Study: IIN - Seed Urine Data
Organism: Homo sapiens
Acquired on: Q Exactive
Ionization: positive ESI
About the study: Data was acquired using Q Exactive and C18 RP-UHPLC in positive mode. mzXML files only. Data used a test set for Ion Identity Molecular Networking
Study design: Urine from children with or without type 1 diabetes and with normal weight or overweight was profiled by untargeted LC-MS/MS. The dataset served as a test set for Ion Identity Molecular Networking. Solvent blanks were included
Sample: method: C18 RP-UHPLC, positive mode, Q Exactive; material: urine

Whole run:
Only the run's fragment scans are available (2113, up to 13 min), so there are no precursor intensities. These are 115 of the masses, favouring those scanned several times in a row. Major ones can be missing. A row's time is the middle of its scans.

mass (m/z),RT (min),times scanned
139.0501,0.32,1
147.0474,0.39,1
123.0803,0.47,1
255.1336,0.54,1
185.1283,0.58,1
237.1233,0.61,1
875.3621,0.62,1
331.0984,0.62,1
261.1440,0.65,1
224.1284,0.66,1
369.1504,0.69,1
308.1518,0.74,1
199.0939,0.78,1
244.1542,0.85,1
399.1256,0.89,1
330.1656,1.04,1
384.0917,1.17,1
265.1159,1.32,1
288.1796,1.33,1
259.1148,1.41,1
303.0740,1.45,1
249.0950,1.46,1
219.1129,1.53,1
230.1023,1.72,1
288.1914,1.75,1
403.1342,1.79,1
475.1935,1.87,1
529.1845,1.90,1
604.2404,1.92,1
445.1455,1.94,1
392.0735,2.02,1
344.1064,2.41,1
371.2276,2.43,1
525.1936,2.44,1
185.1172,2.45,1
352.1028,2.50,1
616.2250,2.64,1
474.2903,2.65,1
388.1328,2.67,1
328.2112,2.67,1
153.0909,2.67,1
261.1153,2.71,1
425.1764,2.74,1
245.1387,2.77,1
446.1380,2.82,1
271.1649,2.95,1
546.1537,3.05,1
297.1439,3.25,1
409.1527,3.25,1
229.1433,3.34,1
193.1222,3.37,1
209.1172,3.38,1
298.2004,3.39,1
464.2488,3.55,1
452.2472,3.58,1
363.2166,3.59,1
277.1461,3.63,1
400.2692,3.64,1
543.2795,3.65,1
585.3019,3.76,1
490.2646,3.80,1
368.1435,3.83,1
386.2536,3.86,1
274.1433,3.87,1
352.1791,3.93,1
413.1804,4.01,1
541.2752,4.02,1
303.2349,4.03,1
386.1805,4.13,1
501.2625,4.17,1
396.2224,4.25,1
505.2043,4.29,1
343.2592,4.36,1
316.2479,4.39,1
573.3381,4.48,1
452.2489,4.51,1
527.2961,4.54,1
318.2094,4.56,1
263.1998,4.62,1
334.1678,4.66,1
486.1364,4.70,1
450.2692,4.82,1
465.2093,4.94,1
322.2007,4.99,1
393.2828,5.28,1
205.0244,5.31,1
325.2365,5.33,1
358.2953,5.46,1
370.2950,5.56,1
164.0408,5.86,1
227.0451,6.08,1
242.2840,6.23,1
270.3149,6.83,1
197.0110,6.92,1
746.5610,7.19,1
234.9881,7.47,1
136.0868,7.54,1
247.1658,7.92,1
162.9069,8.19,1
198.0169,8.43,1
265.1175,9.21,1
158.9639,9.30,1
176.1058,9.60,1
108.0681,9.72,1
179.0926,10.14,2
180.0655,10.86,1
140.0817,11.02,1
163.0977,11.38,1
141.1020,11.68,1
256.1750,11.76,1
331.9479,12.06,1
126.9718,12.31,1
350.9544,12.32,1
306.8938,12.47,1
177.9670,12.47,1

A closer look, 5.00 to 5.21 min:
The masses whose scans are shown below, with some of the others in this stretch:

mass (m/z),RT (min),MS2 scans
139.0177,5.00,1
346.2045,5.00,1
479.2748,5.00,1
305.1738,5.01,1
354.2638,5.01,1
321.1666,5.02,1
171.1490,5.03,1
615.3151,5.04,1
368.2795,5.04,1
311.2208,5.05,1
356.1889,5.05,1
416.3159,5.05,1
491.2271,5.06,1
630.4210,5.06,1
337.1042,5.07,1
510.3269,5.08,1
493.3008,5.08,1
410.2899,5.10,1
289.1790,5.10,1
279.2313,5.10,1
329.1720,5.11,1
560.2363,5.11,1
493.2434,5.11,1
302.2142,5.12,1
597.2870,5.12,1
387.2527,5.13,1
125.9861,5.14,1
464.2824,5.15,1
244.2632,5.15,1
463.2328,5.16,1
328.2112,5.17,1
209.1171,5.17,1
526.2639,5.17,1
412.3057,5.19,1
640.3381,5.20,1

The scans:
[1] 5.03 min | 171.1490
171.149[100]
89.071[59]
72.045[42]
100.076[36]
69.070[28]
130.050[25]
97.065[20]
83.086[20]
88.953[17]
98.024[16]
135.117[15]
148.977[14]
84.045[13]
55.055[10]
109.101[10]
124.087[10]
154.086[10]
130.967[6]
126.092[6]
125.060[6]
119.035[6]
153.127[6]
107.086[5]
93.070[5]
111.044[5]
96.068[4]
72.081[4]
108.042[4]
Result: C9H19N2O+; most likely C9H18N2O as [M+H]+. No structure assigned. Confidence 0.92.
Fragment ions: 55.055 C4H7+ loss of C5H12N2O; 69.070 C5H9+ loss of C4H10N2O; 72.045 C3H6NO+ loss of C6H13N; 72.081 C4H10N+ loss of C5H9NO; 83.086 C6H11+ loss of C3H8N2O; 84.045 C4H6NO+ loss of C5H13N; 89.071 C3H9N2O+ loss of C6H10; 93.070 C7H9+; 97.065 C6H9O+ loss of C3H10N2; 100.076 C5H10NO+ loss of C4H9N; 107.086 C8H11+; 109.101 C8H13+ loss of CH6N2O; 126.092 C7H12NO+ loss of C2H7N; 171.149 precursor

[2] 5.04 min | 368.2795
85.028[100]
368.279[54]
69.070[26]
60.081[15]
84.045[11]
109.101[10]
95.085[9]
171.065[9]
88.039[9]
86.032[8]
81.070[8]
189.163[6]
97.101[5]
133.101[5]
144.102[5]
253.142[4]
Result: Ion formula C21H38NO4+; adduct and structure open. Confidence 1.00.
Fragment ions: 60.081 C3H10N+; 69.070 C5H9+; 81.070 C6H9+; 84.045 C4H6NO+; 85.028 C4H5O2+; 88.039 C3H6NO2+; 95.085 C7H11+; 97.101 C7H13+; 109.101 C8H13+; 133.101 C10H13+; 144.102 C7H14NO2+; 171.065 C8H11O4+ loss of C13H27N; 189.163 C14H21+ loss of C7H17NO4; 368.279 precursor

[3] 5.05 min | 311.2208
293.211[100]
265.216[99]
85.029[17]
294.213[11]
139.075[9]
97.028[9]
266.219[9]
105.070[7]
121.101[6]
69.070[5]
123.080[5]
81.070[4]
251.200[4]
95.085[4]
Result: Ion formula C18H31O4+; adduct and structure open. Confidence 1.00.
Fragment ions: 69.070 C5H9+; 81.070 C6H9+; 85.029 C4H5O2+; 95.085 C7H11+; 97.028 C5H5O2+; 105.070 C8H9+; 121.101 C9H13+ loss of C9H18O4; 123.080 C8H11O+ loss of C10H20O3; 139.075 C8H11O2+ loss of C10H20O2; 251.200 C16H27O2+ loss of C2H4O2; 265.216 C17H29O2+ loss of CH2O2; 293.211 C18H29O3+ loss of H2O

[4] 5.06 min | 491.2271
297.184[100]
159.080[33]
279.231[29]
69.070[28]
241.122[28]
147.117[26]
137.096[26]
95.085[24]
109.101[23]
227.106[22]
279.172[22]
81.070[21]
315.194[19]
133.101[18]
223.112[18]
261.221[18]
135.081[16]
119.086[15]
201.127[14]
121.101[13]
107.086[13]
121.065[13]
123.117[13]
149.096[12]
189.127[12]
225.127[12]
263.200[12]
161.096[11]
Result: C26H35O9+; most likely C26H34O9 as [M+H]+. No structure assigned. Confidence 0.85.
Fragment ions: 69.070 C5H9+; 81.070 C6H9+; 95.085 C7H11+; 107.086 C8H11+; 109.101 C8H13+; 119.086 C9H11+; 121.065 C8H9O+; 121.101 C9H13+; 123.117 C9H15+; 133.101 C10H13+; 135.081 C9H11O+; 137.096 C9H13O+; 147.117 C11H15+; 149.096 C10H13O+; 159.080 C11H11O+; 161.096 C11H13O+; 189.127 C13H17O+; 201.127 C14H17O+; 223.112 C16H15O+; 225.127 C16H17O+; 227.106 C15H15O2+; 241.122 C16H17O2+; 261.221 C18H29O+; 263.200 C17H27O2+; 279.231 C18H31O2+; 297.184 C20H25O2+ loss of C6H10O7; 315.194 C20H27O3+ loss of C6H8O6
Chance of each structure for C26H34O9 [M+H]+: 0.43 4-Ketoretinoic acid glucuronide, CC(C=CC1=C(C)C(=O)CCC1(C)C)=CC=CC(C)=CC(=O)OC1OC(C(=O)O)C(O)C(O)C1O; 0.10 4-Oxo-9-cis-retinoyl-beta-glucuronide, CC(C=CC1=C(C)CCC(=O)C1(C)C)=CC=CC(C)=CC(=O)OC1OC(C(=O)O)C(O)C(O)C1O; 0.47 something else

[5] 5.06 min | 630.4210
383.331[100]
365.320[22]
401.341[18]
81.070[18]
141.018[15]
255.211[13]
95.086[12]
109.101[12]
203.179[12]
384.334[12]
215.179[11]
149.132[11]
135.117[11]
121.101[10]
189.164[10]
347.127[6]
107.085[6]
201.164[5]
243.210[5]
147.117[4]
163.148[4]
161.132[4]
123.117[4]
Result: C33H60NO10+; most likely C33H56O10 as [M+NH4]+. No structure assigned. Confidence 0.96. Class: Steroids and steroid derivatives.
Fragment ions: 81.070 C6H9+; 95.086 C7H11+; 107.085 C8H11+; 109.101 C8H13+; 121.101 C9H13+; 123.117 C9H15+; 135.117 C10H15+; 141.018 C6H5O4+; 147.117 C11H15+; 149.132 C11H17+; 161.132 C12H17+; 163.148 C12H19+; 189.164 C14H21+; 201.164 C15H21+; 203.179 C15H23+; 215.179 C16H23+; 243.210 C18H27+; 255.211 C19H27+; 401.341 C27H45O2+

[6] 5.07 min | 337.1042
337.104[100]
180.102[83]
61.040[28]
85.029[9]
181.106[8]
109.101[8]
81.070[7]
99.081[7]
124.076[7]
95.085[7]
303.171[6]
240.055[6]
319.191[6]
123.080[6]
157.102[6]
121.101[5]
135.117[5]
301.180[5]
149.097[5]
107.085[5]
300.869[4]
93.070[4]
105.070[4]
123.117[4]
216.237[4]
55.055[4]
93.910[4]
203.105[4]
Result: Best ion formula, uncertain: C18H18NaO5+. This scan alone may not settle the call.

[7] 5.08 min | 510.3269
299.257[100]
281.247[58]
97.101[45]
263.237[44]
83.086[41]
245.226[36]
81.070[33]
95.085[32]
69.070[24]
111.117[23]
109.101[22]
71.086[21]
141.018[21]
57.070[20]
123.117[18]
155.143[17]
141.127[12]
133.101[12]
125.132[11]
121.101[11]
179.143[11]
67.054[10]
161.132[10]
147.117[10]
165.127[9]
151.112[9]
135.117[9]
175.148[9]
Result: C24H48NO10+; most likely C24H44O10 as [M+NH4]+. No structure assigned. Confidence 0.93.
Fragment ions: 57.070 C4H9+; 67.054 C5H7+; 69.070 C5H9+; 71.086 C5H11+; 81.070 C6H9+; 83.086 C6H11+; 95.085 C7H11+; 97.101 C7H13+; 109.101 C8H13+; 111.117 C8H15+; 121.101 C9H13+; 123.117 C9H15+; 125.132 C9H17+; 133.101 C10H13+; 135.117 C10H15+; 141.018 C6H5O4+; 141.127 C9H17O+; 147.117 C11H15+; 151.112 C10H15O+; 155.143 C10H19O+; 161.132 C12H17+; 165.127 C11H17O+; 175.148 C13H19+; 179.143 C12H19O+; 245.226 C18H29+; 263.237 C18H31O+; 281.247 C18H33O2+; 299.257 C18H35O3+

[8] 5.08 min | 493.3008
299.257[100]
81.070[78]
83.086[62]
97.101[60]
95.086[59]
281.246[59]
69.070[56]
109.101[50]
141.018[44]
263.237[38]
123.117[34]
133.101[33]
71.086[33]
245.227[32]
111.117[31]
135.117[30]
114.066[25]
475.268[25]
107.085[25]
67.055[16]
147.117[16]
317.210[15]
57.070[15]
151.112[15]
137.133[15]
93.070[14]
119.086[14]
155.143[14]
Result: Comes out with scan 7, and together they fit one molecule, C24H44O10, as [M+NH4]+ there and [M+H]+ here. The ion is then C24H45O10+.
Fragment ions: 57.070 C4H9+; 67.055 C5H7+; 69.070 C5H9+; 71.086 C5H11+; 81.070 C6H9+; 83.086 C6H11+; 93.070 C7H9+; 95.086 C7H11+; 97.101 C7H13+; 107.085 C8H11+; 109.101 C8H13+; 111.117 C8H15+; 119.086 C9H11+; 123.117 C9H15+; 133.101 C10H13+; 135.117 C10H15+; 137.133 C10H17+; 141.018 C6H5O4+; 147.117 C11H15+; 151.112 C10H15O+; 155.143 C10H19O+; 245.227 C18H29+; 263.237 C18H31O+

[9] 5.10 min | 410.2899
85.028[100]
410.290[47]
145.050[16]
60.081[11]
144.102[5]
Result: [M+H]+ of CAR 16:3;O, C23H39NO5 (rule-based lipid annotation).
Fragment ions: 60.081 C3H10N+; 85.028 C4H5O2+; 144.102 C7H14NO2+; 145.050 C6H9O4+; 410.290 precursor

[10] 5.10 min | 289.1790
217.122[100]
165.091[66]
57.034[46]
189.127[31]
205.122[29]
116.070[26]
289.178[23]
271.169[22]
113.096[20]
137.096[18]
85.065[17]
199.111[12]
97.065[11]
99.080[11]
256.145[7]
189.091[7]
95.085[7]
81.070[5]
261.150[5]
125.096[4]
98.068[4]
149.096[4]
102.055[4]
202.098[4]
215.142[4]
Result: Best ion formula, uncertain: C18H25O3+. Confidence 0.83.
Fragment ions: 57.034 C3H5O+; 81.070 C6H9+; 85.065 C5H9O+; 95.085 C7H11+ loss of C11H14O3; 97.065 C6H9O+ loss of C12H16O2; 99.080 C6H11O+ loss of C12H14O2; 113.096 C7H13O+ loss of C11H12O2; 125.096 C8H13O+ loss of C10H12O2; 137.096 C9H13O+ loss of C9H12O2; 149.096 C10H13O+ loss of C8H12O2; 165.091 C10H13O2+ loss of C8H12O; 189.091 C12H13O2+ loss of C6H12O; 189.127 C13H17O+ loss of C5H8O2; 199.111 C14H15O+ loss of C4H10O2; 205.122 C13H17O2+ loss of C5H8O; 215.142 C15H19O+ loss of C3H6O2; 217.122 C14H17O2+ loss of C4H8O; 261.150 C16H21O3+ loss of C2H4; 271.169 C18H23O2+ loss of H2O; 289.178 precursor

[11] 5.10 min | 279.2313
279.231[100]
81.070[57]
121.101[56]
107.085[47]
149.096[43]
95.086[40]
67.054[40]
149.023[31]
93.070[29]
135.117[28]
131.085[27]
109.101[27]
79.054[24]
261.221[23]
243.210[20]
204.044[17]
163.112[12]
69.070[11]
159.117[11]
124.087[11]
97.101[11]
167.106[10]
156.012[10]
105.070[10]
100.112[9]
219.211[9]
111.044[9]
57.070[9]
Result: Ion formula C18H31O2+; adduct and structure open. Confidence 1.00. Class: Fatty Acyls.
Fragment ions: 57.070 C4H9+; 67.054 C5H7+; 69.070 C5H9+; 79.054 C6H7+; 81.070 C6H9+ loss of C12H22O2; 93.070 C7H9+ loss of C11H22O2; 95.086 C7H11+ loss of C11H20O2; 97.101 C7H13+ loss of C11H18O2; 105.070 C8H9+ loss of C10H22O2; 107.085 C8H11+ loss of C10H20O2; 109.101 C8H13+ loss of C10H18O2; 111.044 C6H7O2+ loss of C12H24; 121.101 C9H13+ loss of C9H18O2; 131.085 C10H11+; 135.117 C10H15+ loss of C8H16O2; 149.096 C10H13O+ loss of C8H18O; 163.112 C11H15O+ loss of C7H16O; 167.106 C10H15O2+ loss of C8H16; 219.211 C16H27+ loss of C2H4O2; 243.210 C18H27+ loss of 2 H2O; 261.221 C18H29O+ loss of H2O; 279.231 precursor

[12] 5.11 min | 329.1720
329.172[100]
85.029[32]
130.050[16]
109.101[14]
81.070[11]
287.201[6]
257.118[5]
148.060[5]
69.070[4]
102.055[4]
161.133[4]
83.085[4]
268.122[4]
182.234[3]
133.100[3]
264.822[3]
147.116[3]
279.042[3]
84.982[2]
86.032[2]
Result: Best ion formula, uncertain: C18H26NaO4+. Another ion of the same compound would help confirm this. Confidence 0.87.
Fragment ions: 69.070 C5H9+; 81.070 C6H9+; 83.085 C6H11+; 85.029 C4H5O2+; 109.101 C8H13+; 133.100 C10H13+ loss of C8H13NaO4; 147.116 C11H15+ loss of C7H11NaO4; 161.133 C12H17+ loss of C6H9NaO4; 329.172 precursor

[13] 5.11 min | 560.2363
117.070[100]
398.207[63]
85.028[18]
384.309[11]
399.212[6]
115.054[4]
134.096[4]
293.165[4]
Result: Fragments with one fitting formula: 117.070 C9H9+, 85.028 C4H5O2+. Formula candidates: C29H35N3NaO7+ 0.13.

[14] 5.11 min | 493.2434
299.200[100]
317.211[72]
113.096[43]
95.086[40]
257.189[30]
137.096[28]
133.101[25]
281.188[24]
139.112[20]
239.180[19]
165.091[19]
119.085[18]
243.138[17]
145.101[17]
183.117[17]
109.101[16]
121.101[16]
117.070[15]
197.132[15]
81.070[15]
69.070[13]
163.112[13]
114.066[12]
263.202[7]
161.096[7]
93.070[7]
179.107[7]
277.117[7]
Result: Mass differences fit C6H8O6 to 317.211. Formula candidates: C26H37O9+ 0.82. Under C26H37O9+: fragment formulas: 317.211 C20H29O3+, 299.200 C20H27O2+, 263.202 C17H27O2+, 257.189 C18H25O+, 243.138 C16H19O2+, 239.180 C18H23+, 197.132 C15H17+, 183.117 C14H15+, 179.107 C11H15O2+, 165.091 C10H13O2+, 163.112 C11H15O+, 161.096 C11H13O+, 145.101 C11H13+, 139.112 C9H15O+, 137.096 C9H13O+, 133.101 C10H13+, 121.101 C9H13+, 119.085 C9H11+, 117.070 C9H9+, 113.096 C7H13O+, 109.101 C8H13+, 95.086 C7H11+, 93.070 C7H9+, 81.070 C6H9+, 69.070 C5H9+.

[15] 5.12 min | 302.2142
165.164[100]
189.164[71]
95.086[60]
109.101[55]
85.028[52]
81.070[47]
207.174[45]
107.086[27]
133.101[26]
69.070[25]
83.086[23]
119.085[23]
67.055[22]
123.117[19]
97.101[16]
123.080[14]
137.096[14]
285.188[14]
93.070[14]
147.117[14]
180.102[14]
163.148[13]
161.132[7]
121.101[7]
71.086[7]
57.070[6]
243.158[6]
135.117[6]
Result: Best ion formula, uncertain: C16H32NO2S+. This scan alone may not settle the call. Confidence 0.79.
Fragment ions: 57.070 C4H9+; 67.055 C5H7+; 69.070 C5H9+; 71.086 C5H11+; 81.070 C6H9+; 83.086 C6H11+; 85.028 C4H5O2+; 93.070 C7H9+; 95.086 C7H11+; 97.101 C7H13+; 107.086 C8H11+; 109.101 C8H13+ loss of C8H19NO2S; 119.085 C9H11+; 121.101 C9H13+; 123.080 C8H11O+; 123.117 C9H15+ loss of C7H17NO2S; 133.101 C10H13+; 135.117 C10H15+; 137.096 C9H13O+; 147.117 C11H15+; 161.132 C12H17+; 163.148 C12H19+; 165.164 C12H21+ loss of C4H11NO2S; 189.164 C14H21+; 207.174 C14H23O+; 285.188 C16H29O2S+ loss of NH3

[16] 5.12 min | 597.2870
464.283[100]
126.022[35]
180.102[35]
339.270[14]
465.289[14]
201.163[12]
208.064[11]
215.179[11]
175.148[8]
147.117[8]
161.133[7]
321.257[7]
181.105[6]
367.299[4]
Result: Ion formula C26H49N2O9S2+; adduct and structure open. Confidence 0.99. Class: Steroids and steroid derivatives.
Fragment ions: 126.022 C2H8NO3S+; 147.117 C11H15+; 161.133 C12H17+; 175.148 C13H19+; 180.102 C10H14NO2+; 201.163 C15H21+; 208.064 C7H14NO4S+; 215.179 C16H23+; 339.270 C21H39OS+

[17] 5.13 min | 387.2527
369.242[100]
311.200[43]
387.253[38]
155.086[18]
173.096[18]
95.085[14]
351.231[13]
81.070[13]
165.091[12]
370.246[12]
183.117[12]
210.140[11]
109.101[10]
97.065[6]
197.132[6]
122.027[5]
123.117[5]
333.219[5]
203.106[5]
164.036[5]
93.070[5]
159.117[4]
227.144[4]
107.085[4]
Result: Ion formula C24H35O4+; adduct and structure open. Confidence 1.00. Class: Steroids and steroid derivatives.
Fragment ions: 81.070 C6H9+; 93.070 C7H9+; 95.085 C7H11+; 97.065 C6H9O+; 107.085 C8H11+; 109.101 C8H13+; 123.117 C9H15+; 155.086 C12H11+; 159.117 C12H15+; 165.091 C10H13O2+; 173.096 C12H13O+; 183.117 C14H15+; 197.132 C15H17+ loss of C9H18O4; 203.106 C13H15O2+ loss of C11H20O2; 210.140 C16H18+•; 227.144 C16H19O+ loss of C8H16O3; 311.200 C21H27O2+ loss of C3H8O2; 351.231 C24H31O2+ loss of 2 H2O; 369.242 C24H33O3+ loss of H2O; 387.253 precursor

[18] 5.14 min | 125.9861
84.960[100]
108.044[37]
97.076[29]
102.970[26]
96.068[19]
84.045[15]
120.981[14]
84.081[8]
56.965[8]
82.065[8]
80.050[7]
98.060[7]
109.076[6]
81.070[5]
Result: Unassigned.

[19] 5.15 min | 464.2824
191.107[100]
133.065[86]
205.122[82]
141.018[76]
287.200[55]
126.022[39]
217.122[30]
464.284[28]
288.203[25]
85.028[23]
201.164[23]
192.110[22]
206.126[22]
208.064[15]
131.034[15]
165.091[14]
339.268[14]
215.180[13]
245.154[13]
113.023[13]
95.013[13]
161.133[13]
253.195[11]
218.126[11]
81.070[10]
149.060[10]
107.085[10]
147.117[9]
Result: Fragments with one fitting formula: 161.133 C12H17+, 147.117 C11H15+, 113.023 C5H5O3+, 107.085 C8H11+, 95.013 C5H3O2+, 85.028 C4H5O2+, 81.070 C6H9+.

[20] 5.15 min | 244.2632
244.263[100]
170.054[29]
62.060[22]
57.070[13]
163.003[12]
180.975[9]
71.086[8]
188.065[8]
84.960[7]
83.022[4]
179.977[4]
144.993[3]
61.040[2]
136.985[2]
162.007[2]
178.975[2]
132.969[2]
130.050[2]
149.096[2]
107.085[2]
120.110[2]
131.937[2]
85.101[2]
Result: C15H34NO+; most likely C15H33NO as [M+H]+. No structure assigned.

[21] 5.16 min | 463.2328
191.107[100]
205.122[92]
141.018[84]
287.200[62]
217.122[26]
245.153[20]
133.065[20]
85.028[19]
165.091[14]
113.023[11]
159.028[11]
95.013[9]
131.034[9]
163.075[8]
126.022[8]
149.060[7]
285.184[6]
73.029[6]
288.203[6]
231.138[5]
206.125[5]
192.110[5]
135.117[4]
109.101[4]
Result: Ion formula C25H35O8+; adduct and structure open. Confidence 0.98.
Fragment ions: 73.029 C3H5O2+; 85.028 C4H5O2+; 95.013 C5H3O2+; 109.101 C8H13+; 113.023 C5H5O3+; 131.034 C5H7O4+; 133.065 C9H9O+; 135.117 C10H15+; 141.018 C6H5O4+; 149.060 C9H9O2+; 159.028 C6H7O5+; 163.075 C10H11O2+; 165.091 C10H13O2+; 191.107 C12H15O2+; 205.122 C13H17O2+; 217.122 C14H17O2+; 231.138 C15H19O2+; 245.153 C16H21O2+; 285.184 C19H25O2+ loss of C6H10O6; 287.200 C19H27O2+ loss of C6H8O6

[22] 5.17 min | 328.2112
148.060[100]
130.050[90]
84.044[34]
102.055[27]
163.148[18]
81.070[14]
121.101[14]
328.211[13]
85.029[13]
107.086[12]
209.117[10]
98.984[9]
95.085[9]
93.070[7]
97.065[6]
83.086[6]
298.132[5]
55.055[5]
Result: Ion formula C17H30NO5+; adduct and structure open. Confidence 0.99. Class: Carboxylic acids and derivatives.
Fragment ions: 55.055 C4H7+; 81.070 C6H9+; 83.086 C6H11+; 84.044 C4H6NO+; 85.029 C4H5O2+; 93.070 C7H9+; 95.085 C7H11+; 97.065 C6H9O+; 102.055 C4H8NO2+; 107.086 C8H11+; 121.101 C9H13+; 130.050 C5H8NO3+ loss of C12H22O2; 148.060 C5H10NO4+ loss of C12H20O; 163.148 C12H19+ loss of C5H11NO5; 209.117 C12H17O3+ loss of C5H13NO2; 328.211 precursor

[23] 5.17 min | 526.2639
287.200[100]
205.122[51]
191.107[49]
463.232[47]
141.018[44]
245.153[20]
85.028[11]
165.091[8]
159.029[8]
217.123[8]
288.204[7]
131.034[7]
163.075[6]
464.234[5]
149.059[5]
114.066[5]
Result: C26H40NO10+; most likely C26H36O10 as [M+NH4]+. No structure assigned. Confidence 0.88. Class: Prenol lipids.
Fragment ions: 85.028 C4H5O2+; 131.034 C5H7O4+; 141.018 C6H5O4+; 149.059 C9H9O2+; 159.029 C6H7O5+; 163.075 C10H11O2+; 165.091 C10H13O2+; 191.107 C12H15O2+; 205.122 C13H17O2+; 217.123 C14H17O2+; 245.153 C16H21O2+; 287.200 C19H27O2+; 463.232 C25H35O8+ loss of CH5NO2

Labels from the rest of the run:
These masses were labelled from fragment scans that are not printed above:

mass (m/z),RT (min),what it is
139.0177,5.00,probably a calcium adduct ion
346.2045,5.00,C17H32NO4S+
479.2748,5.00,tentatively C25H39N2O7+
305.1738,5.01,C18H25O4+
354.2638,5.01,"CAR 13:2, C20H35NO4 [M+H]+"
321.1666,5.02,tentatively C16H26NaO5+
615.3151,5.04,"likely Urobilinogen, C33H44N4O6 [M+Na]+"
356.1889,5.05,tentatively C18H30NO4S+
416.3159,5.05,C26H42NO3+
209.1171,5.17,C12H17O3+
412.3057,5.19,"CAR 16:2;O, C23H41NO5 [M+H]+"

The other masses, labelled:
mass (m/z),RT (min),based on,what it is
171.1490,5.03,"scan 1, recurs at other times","probably C9H18N2O [M+H]+ (perhaps background, or a peak's tail)"
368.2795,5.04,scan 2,C21H38NO4+
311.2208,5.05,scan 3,C18H31O4+
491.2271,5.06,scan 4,probably C26H34O9 [M+H]+
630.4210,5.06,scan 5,probably C33H56O10 [M+NH4]+
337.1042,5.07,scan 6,tentatively C18H18NaO5+
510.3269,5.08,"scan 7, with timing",probably [M+NH4]+ of the molecule that gives 493.3008 (C24H44O10)
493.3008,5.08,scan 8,probably C24H44O10 [M+H]+
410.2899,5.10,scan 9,"CAR 16:3;O, C23H39NO5 [M+H]+"
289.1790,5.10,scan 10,tentatively C18H25O3+
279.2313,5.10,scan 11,C18H31O2+
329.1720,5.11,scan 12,tentatively C18H26NaO4+
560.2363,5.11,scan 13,unlabelled
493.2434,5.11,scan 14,unlabelled
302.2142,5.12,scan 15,tentatively C16H32NO2S+
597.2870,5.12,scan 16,C26H49N2O9S2+
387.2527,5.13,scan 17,C24H35O4+
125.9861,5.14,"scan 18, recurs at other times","unlabelled (perhaps background, or a peak's tail)"
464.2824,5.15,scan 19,unlabelled
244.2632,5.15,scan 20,probably C15H33NO [M+H]+
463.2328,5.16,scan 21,C25H35O8+
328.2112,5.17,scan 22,C17H30NO5+
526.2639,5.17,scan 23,probably C26H36O10 [M+NH4]+
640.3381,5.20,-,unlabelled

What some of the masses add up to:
- At 5.08 min, 2 masses probably come from one molecule, C24H44O10: 493.3008 [M+H]+ and 510.3269 [M+NH4]+.